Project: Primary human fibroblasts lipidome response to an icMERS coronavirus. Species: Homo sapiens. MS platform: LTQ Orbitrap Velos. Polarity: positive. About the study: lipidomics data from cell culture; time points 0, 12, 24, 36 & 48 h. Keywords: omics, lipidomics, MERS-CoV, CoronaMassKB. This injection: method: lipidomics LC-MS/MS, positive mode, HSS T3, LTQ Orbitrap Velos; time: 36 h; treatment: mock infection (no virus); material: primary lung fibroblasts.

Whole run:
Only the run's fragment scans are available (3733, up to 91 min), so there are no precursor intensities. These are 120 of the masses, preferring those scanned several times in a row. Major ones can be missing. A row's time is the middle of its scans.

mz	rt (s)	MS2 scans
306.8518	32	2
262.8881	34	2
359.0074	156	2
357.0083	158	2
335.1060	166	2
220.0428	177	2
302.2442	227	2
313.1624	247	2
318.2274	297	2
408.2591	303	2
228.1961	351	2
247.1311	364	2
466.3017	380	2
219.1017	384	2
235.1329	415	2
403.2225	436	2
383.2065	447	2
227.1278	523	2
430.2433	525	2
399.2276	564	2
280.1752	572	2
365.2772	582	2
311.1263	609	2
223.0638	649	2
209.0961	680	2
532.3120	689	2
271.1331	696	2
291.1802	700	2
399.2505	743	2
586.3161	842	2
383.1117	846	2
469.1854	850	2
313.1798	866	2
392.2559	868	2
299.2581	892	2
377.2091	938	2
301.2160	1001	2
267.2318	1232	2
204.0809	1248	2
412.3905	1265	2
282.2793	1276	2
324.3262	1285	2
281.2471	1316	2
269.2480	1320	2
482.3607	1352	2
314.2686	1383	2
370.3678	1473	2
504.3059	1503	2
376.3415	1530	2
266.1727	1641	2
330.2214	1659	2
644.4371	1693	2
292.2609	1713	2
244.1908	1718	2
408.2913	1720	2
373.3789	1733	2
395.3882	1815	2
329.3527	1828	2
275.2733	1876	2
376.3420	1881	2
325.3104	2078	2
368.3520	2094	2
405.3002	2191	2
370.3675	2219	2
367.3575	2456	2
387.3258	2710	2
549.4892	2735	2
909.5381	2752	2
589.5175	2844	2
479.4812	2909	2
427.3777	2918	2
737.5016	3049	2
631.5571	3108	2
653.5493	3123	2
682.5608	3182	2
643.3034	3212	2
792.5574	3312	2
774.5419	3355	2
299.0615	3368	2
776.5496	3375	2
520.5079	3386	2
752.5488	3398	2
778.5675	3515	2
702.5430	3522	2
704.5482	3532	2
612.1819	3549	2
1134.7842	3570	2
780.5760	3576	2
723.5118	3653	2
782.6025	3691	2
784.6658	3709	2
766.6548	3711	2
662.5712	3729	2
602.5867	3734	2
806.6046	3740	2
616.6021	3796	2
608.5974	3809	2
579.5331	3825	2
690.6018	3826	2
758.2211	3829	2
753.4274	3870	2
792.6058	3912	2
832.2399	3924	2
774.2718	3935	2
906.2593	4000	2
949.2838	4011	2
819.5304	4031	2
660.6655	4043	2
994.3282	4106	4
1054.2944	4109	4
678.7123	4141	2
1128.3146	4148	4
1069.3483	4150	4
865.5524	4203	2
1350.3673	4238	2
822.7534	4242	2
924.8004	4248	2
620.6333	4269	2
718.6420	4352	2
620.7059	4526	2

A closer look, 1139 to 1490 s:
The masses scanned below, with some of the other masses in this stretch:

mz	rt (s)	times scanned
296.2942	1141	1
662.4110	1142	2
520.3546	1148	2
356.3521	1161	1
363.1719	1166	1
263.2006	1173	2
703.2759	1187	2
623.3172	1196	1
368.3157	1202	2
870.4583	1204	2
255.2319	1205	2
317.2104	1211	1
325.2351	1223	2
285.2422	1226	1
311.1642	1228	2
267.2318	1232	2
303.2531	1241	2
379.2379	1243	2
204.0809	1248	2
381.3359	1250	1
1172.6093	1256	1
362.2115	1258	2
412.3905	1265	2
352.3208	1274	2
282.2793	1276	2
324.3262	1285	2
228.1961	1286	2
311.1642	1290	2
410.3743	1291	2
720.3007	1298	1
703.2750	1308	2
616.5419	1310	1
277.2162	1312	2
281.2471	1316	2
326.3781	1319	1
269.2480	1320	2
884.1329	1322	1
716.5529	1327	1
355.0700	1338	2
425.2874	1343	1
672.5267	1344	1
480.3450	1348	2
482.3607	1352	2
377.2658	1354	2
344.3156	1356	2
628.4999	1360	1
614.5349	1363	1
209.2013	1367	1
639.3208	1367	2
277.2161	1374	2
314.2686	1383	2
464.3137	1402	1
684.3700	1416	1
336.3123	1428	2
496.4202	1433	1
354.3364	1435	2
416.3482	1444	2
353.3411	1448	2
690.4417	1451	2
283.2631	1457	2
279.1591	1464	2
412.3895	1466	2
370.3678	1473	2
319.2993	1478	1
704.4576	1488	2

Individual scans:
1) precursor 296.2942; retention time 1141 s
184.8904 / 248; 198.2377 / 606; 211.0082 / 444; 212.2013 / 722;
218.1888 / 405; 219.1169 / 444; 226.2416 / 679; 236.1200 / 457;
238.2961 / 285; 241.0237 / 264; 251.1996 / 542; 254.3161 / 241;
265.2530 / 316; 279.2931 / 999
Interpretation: Likely formula C19H37NO ([M+H]+, ion C19H38NO+).

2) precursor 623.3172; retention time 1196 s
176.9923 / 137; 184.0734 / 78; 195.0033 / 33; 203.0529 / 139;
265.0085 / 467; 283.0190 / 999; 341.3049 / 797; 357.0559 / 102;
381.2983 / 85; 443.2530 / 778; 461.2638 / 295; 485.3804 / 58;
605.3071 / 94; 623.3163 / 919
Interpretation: Lipid LPI 18:0 (C27H53O12P, [M+Na]+); chains and positions are not fixed.
Peak formulas, by exact mass: m/z 623.3163 C27H53NaO12P+ precursor | m/z 605.3071 C27H51NaO11P+ (loss of H2O) | m/z 461.2638 C21H43NaO7P+ | m/z 443.2530 C21H41NaO6P+ | m/z 357.0559 C9H19NaO11P+ | m/z 341.3049 C21H41O3+ | m/z 283.0190 C6H13NaO9P+ | m/z 265.0085 C6H11NaO8P+ | m/z 203.0529 C6H12NaO6+ | m/z 176.9923 C3H7NaO5P+

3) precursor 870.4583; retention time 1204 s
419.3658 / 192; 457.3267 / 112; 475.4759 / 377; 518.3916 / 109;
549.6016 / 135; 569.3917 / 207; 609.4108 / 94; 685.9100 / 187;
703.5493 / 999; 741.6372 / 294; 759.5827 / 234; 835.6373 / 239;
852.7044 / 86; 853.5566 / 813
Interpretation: Best ion formula, uncertain: C54H64NO9+. A better scan would help confirm this. Some main peaks are unassigned, so the spectrum may be mixed.

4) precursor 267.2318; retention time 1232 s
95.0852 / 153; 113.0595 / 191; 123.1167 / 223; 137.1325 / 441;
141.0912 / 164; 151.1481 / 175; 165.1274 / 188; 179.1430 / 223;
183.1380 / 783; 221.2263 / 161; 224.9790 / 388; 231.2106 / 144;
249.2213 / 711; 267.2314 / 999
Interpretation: The ion is C17H31O2+.
Peak formulas, by exact mass: m/z 267.2314 C17H31O2+ precursor | m/z 249.2213 C17H29O+ (loss of H2O) | m/z 231.2106 C17H27+ (loss of 2 H2O) | m/z 221.2263 C16H29+ (loss of CH2O2) | m/z 183.1380 C11H19O2+ (loss of C6H12) | m/z 179.1430 C12H19O+ (loss of C5H12O) | m/z 165.1274 C11H17O+ | m/z 151.1481 C11H19+ | m/z 141.0912 C8H13O2+ | m/z 137.1325 C10H17+ | m/z 123.1167 C9H15+ | m/z 113.0595 C6H9O2+ | m/z 95.0852 C7H11+

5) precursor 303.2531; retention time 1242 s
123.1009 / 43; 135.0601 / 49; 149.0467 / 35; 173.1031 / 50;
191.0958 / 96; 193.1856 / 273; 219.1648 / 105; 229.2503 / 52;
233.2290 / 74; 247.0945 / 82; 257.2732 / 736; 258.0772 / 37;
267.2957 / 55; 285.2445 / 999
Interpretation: Best ion formula, uncertain: C17H35O4+. Some main peaks are unassigned, so the spectrum may be mixed.

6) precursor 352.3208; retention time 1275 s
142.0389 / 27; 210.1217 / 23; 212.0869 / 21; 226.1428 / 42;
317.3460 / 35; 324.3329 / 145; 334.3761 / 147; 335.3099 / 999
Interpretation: The ion is C22H42NO2+. A better scan would help confirm this. Some main peaks are unassigned, so the spectrum may be mixed.

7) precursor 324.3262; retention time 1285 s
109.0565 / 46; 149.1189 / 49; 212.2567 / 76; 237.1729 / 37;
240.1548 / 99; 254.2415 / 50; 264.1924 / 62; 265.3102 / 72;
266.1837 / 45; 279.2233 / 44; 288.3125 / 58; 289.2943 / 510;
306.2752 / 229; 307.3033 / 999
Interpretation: The ion is C21H42NO+. A better scan would help confirm this.

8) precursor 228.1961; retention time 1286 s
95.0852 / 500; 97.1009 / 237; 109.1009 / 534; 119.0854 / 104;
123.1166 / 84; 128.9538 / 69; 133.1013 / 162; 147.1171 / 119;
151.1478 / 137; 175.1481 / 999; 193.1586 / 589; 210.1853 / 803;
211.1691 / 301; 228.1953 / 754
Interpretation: The ion is C13H26NO2+.
Peak formulas, by exact mass: m/z 228.1953 C13H26NO2+ precursor | m/z 211.1691 C13H23O2+ (loss of NH3) | m/z 210.1853 C13H24NO+ (loss of H2O) | m/z 193.1586 C13H21O+ (loss of H2O + NH3) | m/z 175.1481 C13H19+ (loss of 2 H2O + NH3) | m/z 151.1478 C11H19+ (loss of C2H7NO2) | m/z 147.1171 C11H15+ | m/z 133.1013 C10H13+ | m/z 123.1166 C9H15+ | m/z 119.0854 C9H11+ | m/z 109.1009 C8H13+ | m/z 97.1009 C7H13+ | m/z 95.0852 C7H11+

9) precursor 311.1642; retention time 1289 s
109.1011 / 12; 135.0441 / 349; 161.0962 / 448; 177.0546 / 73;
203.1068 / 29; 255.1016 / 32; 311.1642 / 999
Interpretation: Neutral formula C20H22O3 ([M+H]+); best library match Avobenzone, SMILES COc1ccc(C(=O)CC(=O)c2ccc(C(C)(C)C)cc2)cc1. Isomers are not excluded.
Peak formulas, by exact mass: m/z 311.1642 C20H23O3+ precursor | m/z 255.1016 C16H15O3+ (piece *c1ccc(C(=O)CC(=O)c2ccc(OC)cc2)cc1) | m/z 203.1068 C13H15O2+ (piece *C(=O)CC(=O)c1ccc(C(C)(C)C)cc1) | m/z 177.0546 C10H9O3+ (piece *C(=O)CC(=O)c1ccc(OC)cc1) | m/z 161.0962 C11H13O+ (piece *C(=O)c1ccc(C(C)(C)C)cc1) | m/z 135.0441 C8H7O2+ methylenedioxybenzyl or methoxybenzoyl | m/z 109.1011 C8H13+

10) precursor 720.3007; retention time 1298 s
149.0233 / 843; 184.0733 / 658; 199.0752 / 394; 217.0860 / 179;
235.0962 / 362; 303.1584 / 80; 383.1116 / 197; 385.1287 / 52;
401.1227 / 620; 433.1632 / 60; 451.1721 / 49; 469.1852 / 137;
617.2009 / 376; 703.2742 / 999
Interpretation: Neutral losses: NH3 to 703.2742. Candidate ion formulas, none certain: C39H46NO12+ 0.74; C31H50N3O14S+ 0.15. If right, neutral C39H42O12, [M+NH4]+. If C39H46NO12+: peaks explained: 703.2742 C39H43O12+, 617.2009 C34H33O11+, 469.1852 C26H29O8+, 433.1632 C26H25O6+, 401.1227 C21H21O8+, 385.1287 C21H21O7+, 383.1116 C21H19O7+, 303.1584 C18H23O4+, 235.0962 C13H15O4+, 217.0860 C13H13O3+, 199.0752 C13H11O2+, 149.0233 C8H5O3+. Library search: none.

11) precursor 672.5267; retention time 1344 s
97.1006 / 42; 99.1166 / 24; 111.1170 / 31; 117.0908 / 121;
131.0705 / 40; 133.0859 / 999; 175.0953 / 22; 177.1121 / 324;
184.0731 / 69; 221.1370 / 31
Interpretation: Likely formula C34H70O11 ([M+NH4]+, ion C34H74NO11+). Class: Organooxygen compounds.
Peak formulas, by exact mass: m/z 177.1121 C8H17O4+ | m/z 133.0859 C6H13O3+ | m/z 117.0908 C6H13O2+ | m/z 97.1006 C7H13+
Candidates for C34H70O11 [M+NH4]+, with the chance of each: CCCCCCCCCCCCCCOCCOCCOCCOCCOCCOCCOCCOCCOCCOCCO 0.49 | something else 0.51

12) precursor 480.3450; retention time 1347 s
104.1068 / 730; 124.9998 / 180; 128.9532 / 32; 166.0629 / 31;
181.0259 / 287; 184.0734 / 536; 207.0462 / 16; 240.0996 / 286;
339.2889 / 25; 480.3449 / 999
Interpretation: Likely formula C24H50NO6P ([M+H]+, ion C24H51NO6P+). Class: Glycerophospholipids.
Peak formulas, by exact mass: m/z 480.3449 C24H51NO6P+ precursor | m/z 240.0996 C8H19NO5P+ | m/z 184.0734 C5H15NO4P+ | m/z 181.0259 C5H10O5P+ | m/z 166.0629 C5H13NO3P+ | m/z 124.9998 C2H6O4P+ | m/z 104.1068 C5H14NO+

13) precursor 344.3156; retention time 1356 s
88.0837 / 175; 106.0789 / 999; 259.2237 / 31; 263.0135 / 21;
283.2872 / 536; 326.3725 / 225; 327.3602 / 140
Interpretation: Likely formula C20H41NO3 ([M+H]+, ion C20H42NO3+).

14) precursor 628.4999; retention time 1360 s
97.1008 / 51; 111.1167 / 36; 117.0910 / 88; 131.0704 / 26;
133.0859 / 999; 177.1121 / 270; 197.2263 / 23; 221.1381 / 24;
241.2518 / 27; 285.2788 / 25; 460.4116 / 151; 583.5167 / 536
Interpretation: Likely formula C32H66O10 ([M+NH4]+, ion C32H70NO10+). Class: Organooxygen compounds.
Peak formulas, by exact mass: m/z 177.1121 C8H17O4+ | m/z 133.0859 C6H13O3+ | m/z 117.0910 C6H13O2+ | m/z 97.1008 C7H13+
Candidates for C32H66O10 [M+NH4]+, with the chance of each: CCCCCCCCCCCCCCOCCOCCOCCOCCOCCOCCOCCOCCOCCO 0.50 | something else 0.50

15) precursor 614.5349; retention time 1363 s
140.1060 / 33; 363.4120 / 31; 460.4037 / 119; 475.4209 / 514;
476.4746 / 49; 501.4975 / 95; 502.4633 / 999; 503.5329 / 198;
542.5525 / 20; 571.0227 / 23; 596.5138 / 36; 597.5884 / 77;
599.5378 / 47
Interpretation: Best ion formula, uncertain: C36H72NO6+.
Peak formulas, by exact mass: m/z 502.4633 C33H60NO2+

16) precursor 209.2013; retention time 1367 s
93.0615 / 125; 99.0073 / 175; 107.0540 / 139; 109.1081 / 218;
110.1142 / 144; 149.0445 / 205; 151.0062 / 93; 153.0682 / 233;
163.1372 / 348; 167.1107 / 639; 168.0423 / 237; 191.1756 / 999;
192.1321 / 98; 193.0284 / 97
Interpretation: No formula scored well. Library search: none.

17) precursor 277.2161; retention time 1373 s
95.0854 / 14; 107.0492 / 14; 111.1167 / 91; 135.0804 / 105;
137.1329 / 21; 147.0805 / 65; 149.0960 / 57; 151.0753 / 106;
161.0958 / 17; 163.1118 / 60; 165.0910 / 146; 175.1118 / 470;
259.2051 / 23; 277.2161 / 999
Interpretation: The ion is C18H29O2+.
Peak formulas, by exact mass: m/z 277.2161 C18H29O2+ precursor | m/z 259.2051 C18H27O+ (loss of H2O) | m/z 175.1118 C12H15O+ | m/z 165.0910 C10H13O2+ | m/z 163.1118 C11H15O+ | m/z 151.0753 C9H11O2+ | m/z 149.0960 C10H13O+ | m/z 147.0805 C10H11O+ | m/z 137.1329 C10H17+ | m/z 135.0804 C9H11O+ | m/z 111.1167 C8H15+

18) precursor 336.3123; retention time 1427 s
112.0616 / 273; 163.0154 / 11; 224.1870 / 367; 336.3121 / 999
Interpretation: Likely formula C19H37N5 ([M+H]+, ion C19H38N5+).
Peak formulas, by exact mass: m/z 336.3121 C19H38N5+ precursor | m/z 224.1870 C11H22N5+
Candidates for C19H37N5 [M+H]+, with the chance of each: CC(C)(C)CC(C)(C)Nc1ncnc(NC(C)(C)CC(C)(C)C)n1 0.39 | 2-N,4-N-bis(2-ethylhexyl)-1,3,5-triazine-2,4-diamine, CCCCC(CC)CNc1ncnc(NCC(CC)CCCC)n1 0.06 | CCC(C)(C)C(C)(C)Nc1ncnc(NC(C)(C)C(C)(C)CC)n1 0.05 | something else 0.50

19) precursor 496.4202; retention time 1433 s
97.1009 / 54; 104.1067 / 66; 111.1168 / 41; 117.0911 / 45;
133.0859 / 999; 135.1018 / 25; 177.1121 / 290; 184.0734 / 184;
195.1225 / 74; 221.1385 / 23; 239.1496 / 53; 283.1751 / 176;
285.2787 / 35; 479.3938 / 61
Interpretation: Likely formula C26H54O7 ([M+NH4]+, ion C26H58NO7+).
Peak formulas, by exact mass: m/z 479.3938 C26H55O7+ (loss of NH3) | m/z 283.1751 C12H27O7+ | m/z 239.1496 C10H23O6+ | m/z 195.1225 C8H19O5+ | m/z 117.0911 C6H13O2+ | m/z 111.1168 C8H15+ | m/z 97.1009 C7H13+
Candidates for C26H54O7 [M+NH4]+, with the chance of each: 3,6,9,12,15,18-Hexaoxadotriacontan-1-ol, CCCCCCCCCCCCCCOCCOCCOCCOCCOCCOCCO 0.43 | CCCCCCCCCCCCC(C)OCCOCCOCCOCCOCCOCCO (in silico) 0.07 | something else 0.50

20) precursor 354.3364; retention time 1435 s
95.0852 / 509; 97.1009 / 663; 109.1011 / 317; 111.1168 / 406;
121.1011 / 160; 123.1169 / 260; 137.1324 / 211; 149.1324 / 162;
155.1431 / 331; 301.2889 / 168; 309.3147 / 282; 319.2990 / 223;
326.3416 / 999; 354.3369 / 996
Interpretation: The ion is C22H44NO2+.
Peak formulas, by exact mass: m/z 354.3369 C22H44NO2+ precursor | m/z 326.3416 C21H44NO+ (loss of CO) | m/z 319.2990 C22H39O+ (loss of H2O + NH3) | m/z 309.3147 C21H41O+ (loss of CH3NO) | m/z 301.2889 C22H37+ (loss of 2 H2O + NH3) | m/z 155.1431 C10H19O+ | m/z 149.1324 C11H17+ | m/z 137.1324 C10H17+ | m/z 123.1169 C9H15+ | m/z 121.1011 C9H13+ | m/z 111.1168 C8H15+ | m/z 109.1011 C8H13+ | m/z 97.1009 C7H13+ | m/z 95.0852 C7H11+

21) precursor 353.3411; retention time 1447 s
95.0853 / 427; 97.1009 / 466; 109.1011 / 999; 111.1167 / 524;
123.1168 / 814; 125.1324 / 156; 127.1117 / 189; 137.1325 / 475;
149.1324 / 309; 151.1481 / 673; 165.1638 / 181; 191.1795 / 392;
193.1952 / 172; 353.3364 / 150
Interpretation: Likely formula C23H44O2 ([M+H]+, ion C23H45O2+).
Peak formulas, by exact mass: m/z 193.1952 C14H25+ | m/z 191.1795 C14H23+ | m/z 165.1638 C12H21+ | m/z 151.1481 C11H19+ | m/z 149.1324 C11H17+ | m/z 137.1325 C10H17+ | m/z 127.1117 C8H15O+ | m/z 125.1324 C9H17+ | m/z 123.1168 C9H15+ | m/z 111.1167 C8H15+ | m/z 109.1011 C8H13+ | m/z 97.1009 C7H13+ | m/z 95.0853 C7H11+

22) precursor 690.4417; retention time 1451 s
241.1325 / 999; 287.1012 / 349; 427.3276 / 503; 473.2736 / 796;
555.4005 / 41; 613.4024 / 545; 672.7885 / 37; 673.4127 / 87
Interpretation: No formula scored well. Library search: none.

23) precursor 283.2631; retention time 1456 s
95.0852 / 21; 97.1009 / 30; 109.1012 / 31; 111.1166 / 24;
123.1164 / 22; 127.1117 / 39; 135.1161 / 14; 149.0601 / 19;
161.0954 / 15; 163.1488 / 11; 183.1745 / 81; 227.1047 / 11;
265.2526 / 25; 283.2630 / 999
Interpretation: Likely formula C18H34O2 ([M+H]+, ion C18H35O2+).
Peak formulas, by exact mass: m/z 283.2630 C18H35O2+ precursor | m/z 265.2526 C18H33O+ (loss of H2O) | m/z 183.1745 C12H23O+ | m/z 135.1161 C10H15+ | m/z 127.1117 C8H15O+ | m/z 123.1164 C9H15+ | m/z 111.1166 C8H15+ | m/z 109.1012 C8H13+ | m/z 97.1009 C7H13+ | m/z 95.0852 C7H11+

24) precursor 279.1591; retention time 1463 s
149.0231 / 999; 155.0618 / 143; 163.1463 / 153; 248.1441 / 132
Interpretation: [M+H]+ of C16H22O4; a weak lead is Dibutyl phthalate, CCCCOC(=O)c1ccccc1C(=O)OCCCC or something close to it.
Peak formulas, by exact mass: m/z 149.0231 C8H5O3+
Candidates for C16H22O4 [M+H]+, with the chance of each: Dibutyl phthalate, CCCCOC(=O)c1ccccc1C(=O)OCCCC 0.36 | Diisobutyl phthalate, CC(C)COC(=O)c1ccccc1C(=O)OCC(C)C 0.07 | Octyl hydrogen phthalate, CCCCCCCCOC(=O)c1ccccc1C(=O)O 0.05 | something else 0.52

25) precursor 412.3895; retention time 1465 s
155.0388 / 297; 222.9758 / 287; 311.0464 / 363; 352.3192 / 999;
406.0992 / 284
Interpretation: Best ion formula, uncertain: C24H50N3O2+.

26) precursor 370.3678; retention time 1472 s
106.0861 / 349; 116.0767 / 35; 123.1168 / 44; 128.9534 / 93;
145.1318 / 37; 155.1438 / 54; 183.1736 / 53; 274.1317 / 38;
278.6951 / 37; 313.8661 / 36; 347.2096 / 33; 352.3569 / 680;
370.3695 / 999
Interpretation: The ion is C23H48NO2+.
Peak formulas, by exact mass: m/z 370.3695 C23H48NO2+ precursor | m/z 352.3569 C23H46NO+ (loss of H2O) | m/z 183.1736 C12H23O+ | m/z 155.1438 C10H19O+ | m/z 123.1168 C9H15+

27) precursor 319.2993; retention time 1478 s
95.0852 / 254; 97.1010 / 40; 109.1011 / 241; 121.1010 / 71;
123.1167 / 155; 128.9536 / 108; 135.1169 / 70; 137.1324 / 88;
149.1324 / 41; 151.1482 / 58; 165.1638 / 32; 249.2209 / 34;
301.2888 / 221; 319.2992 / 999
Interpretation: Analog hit: FA 18:2 | [M+H-H2O]+ | delta +56.0626 | +C4H8. That gives C22H39O+. Suggests C4H8 more (longer chain). The formula is firmer than the structure.
Peak formulas, by exact mass: m/z 319.2992 C22H39O+ precursor | m/z 301.2888 C22H37+ (loss of H2O) | m/z 165.1638 C12H21+ | m/z 151.1482 C11H19+ | m/z 149.1324 C11H17+ | m/z 137.1324 C10H17+ | m/z 135.1169 C10H15+ | m/z 123.1167 C9H15+ | m/z 121.1010 C9H13+ | m/z 109.1011 C8H13+ | m/z 97.1010 C7H13+ | m/z 95.0852 C7H11+

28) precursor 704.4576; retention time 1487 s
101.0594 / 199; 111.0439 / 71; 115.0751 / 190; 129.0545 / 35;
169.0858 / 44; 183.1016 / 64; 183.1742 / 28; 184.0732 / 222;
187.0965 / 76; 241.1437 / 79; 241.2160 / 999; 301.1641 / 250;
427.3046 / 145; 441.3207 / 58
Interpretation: Likely formula C36H62O12 ([M+NH4]+, ion C36H66NO12+).
Peak formulas, by exact mass: m/z 441.3207 C25H45O6+ | m/z 427.3046 C24H43O6+ | m/z 301.1641 C15H25O6+ | m/z 241.2160 C15H29O2+ | m/z 241.1437 C13H21O4+ | m/z 187.0965 C9H15O4+ | m/z 183.1016 C10H15O3+ | m/z 169.0858 C9H13O3+ | m/z 115.0751 C6H11O2+ | m/z 111.0439 C6H7O2+ | m/z 101.0594 C5H9O2+

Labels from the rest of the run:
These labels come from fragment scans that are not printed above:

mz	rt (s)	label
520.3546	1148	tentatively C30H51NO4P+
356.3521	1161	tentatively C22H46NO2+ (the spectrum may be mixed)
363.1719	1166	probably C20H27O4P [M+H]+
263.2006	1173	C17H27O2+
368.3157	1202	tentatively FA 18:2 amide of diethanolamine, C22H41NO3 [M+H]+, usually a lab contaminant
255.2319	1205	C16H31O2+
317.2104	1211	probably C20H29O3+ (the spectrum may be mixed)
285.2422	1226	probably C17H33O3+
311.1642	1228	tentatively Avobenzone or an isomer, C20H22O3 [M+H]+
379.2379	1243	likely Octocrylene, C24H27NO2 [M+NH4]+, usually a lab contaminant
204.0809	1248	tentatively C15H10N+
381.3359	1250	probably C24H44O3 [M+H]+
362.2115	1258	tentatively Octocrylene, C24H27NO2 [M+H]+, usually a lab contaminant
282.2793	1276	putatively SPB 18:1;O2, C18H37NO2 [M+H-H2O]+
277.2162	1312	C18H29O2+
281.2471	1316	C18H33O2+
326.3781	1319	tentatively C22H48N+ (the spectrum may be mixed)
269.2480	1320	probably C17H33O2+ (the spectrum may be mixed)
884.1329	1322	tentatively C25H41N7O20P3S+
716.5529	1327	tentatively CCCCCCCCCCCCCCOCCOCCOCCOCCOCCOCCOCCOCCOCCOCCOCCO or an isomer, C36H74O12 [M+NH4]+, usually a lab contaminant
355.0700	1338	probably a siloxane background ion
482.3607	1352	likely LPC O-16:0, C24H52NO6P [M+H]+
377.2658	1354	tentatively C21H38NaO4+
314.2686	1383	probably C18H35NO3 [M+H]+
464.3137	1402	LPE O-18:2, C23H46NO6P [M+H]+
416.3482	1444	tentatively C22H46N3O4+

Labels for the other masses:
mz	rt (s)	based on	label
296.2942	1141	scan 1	probably C19H37NO [M+H]+
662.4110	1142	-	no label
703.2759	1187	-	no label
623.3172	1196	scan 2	LPI 18:0, C27H53O12P [M+Na]+
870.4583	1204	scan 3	tentatively C54H64NO9+ (the spectrum may be mixed)
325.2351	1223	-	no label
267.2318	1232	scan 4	C17H31O2+
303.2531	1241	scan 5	tentatively C17H35O4+ (the spectrum may be mixed)
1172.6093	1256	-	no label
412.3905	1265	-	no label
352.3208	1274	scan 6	probably C22H42NO2+ (the spectrum may be mixed)
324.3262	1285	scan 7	probably C21H42NO+
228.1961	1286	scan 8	C13H26NO2+
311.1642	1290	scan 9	putatively Avobenzone, C20H22O3 [M+H]+
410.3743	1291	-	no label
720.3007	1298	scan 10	no label
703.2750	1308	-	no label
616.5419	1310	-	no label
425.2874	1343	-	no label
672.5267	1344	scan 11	probably C34H70O11 [M+NH4]+
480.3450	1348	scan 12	probably C24H50NO6P [M+H]+
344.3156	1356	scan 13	probably C20H41NO3 [M+H]+
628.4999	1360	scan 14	probably C32H66O10 [M+NH4]+
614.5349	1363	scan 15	tentatively C36H72NO6+
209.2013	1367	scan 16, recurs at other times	no label (perhaps background, or a peak's tail)
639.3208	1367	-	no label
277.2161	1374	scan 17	C18H29O2+
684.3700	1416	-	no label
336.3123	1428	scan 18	probably C19H37N5 [M+H]+
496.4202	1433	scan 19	probably C26H54O7 [M+NH4]+
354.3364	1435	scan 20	C22H44NO2+
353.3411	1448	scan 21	probably C23H44O2 [M+H]+
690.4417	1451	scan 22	no label
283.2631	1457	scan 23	probably C18H34O2 [M+H]+
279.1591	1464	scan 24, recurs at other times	tentatively Dibutyl phthalate or an isomer, C16H22O4 [M+H]+, usually a lab contaminant (perhaps background, or a peak's tail)
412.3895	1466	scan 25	tentatively C24H50N3O2+
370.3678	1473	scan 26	C23H48NO2+
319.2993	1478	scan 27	C22H39O+
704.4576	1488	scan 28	probably C36H62O12 [M+NH4]+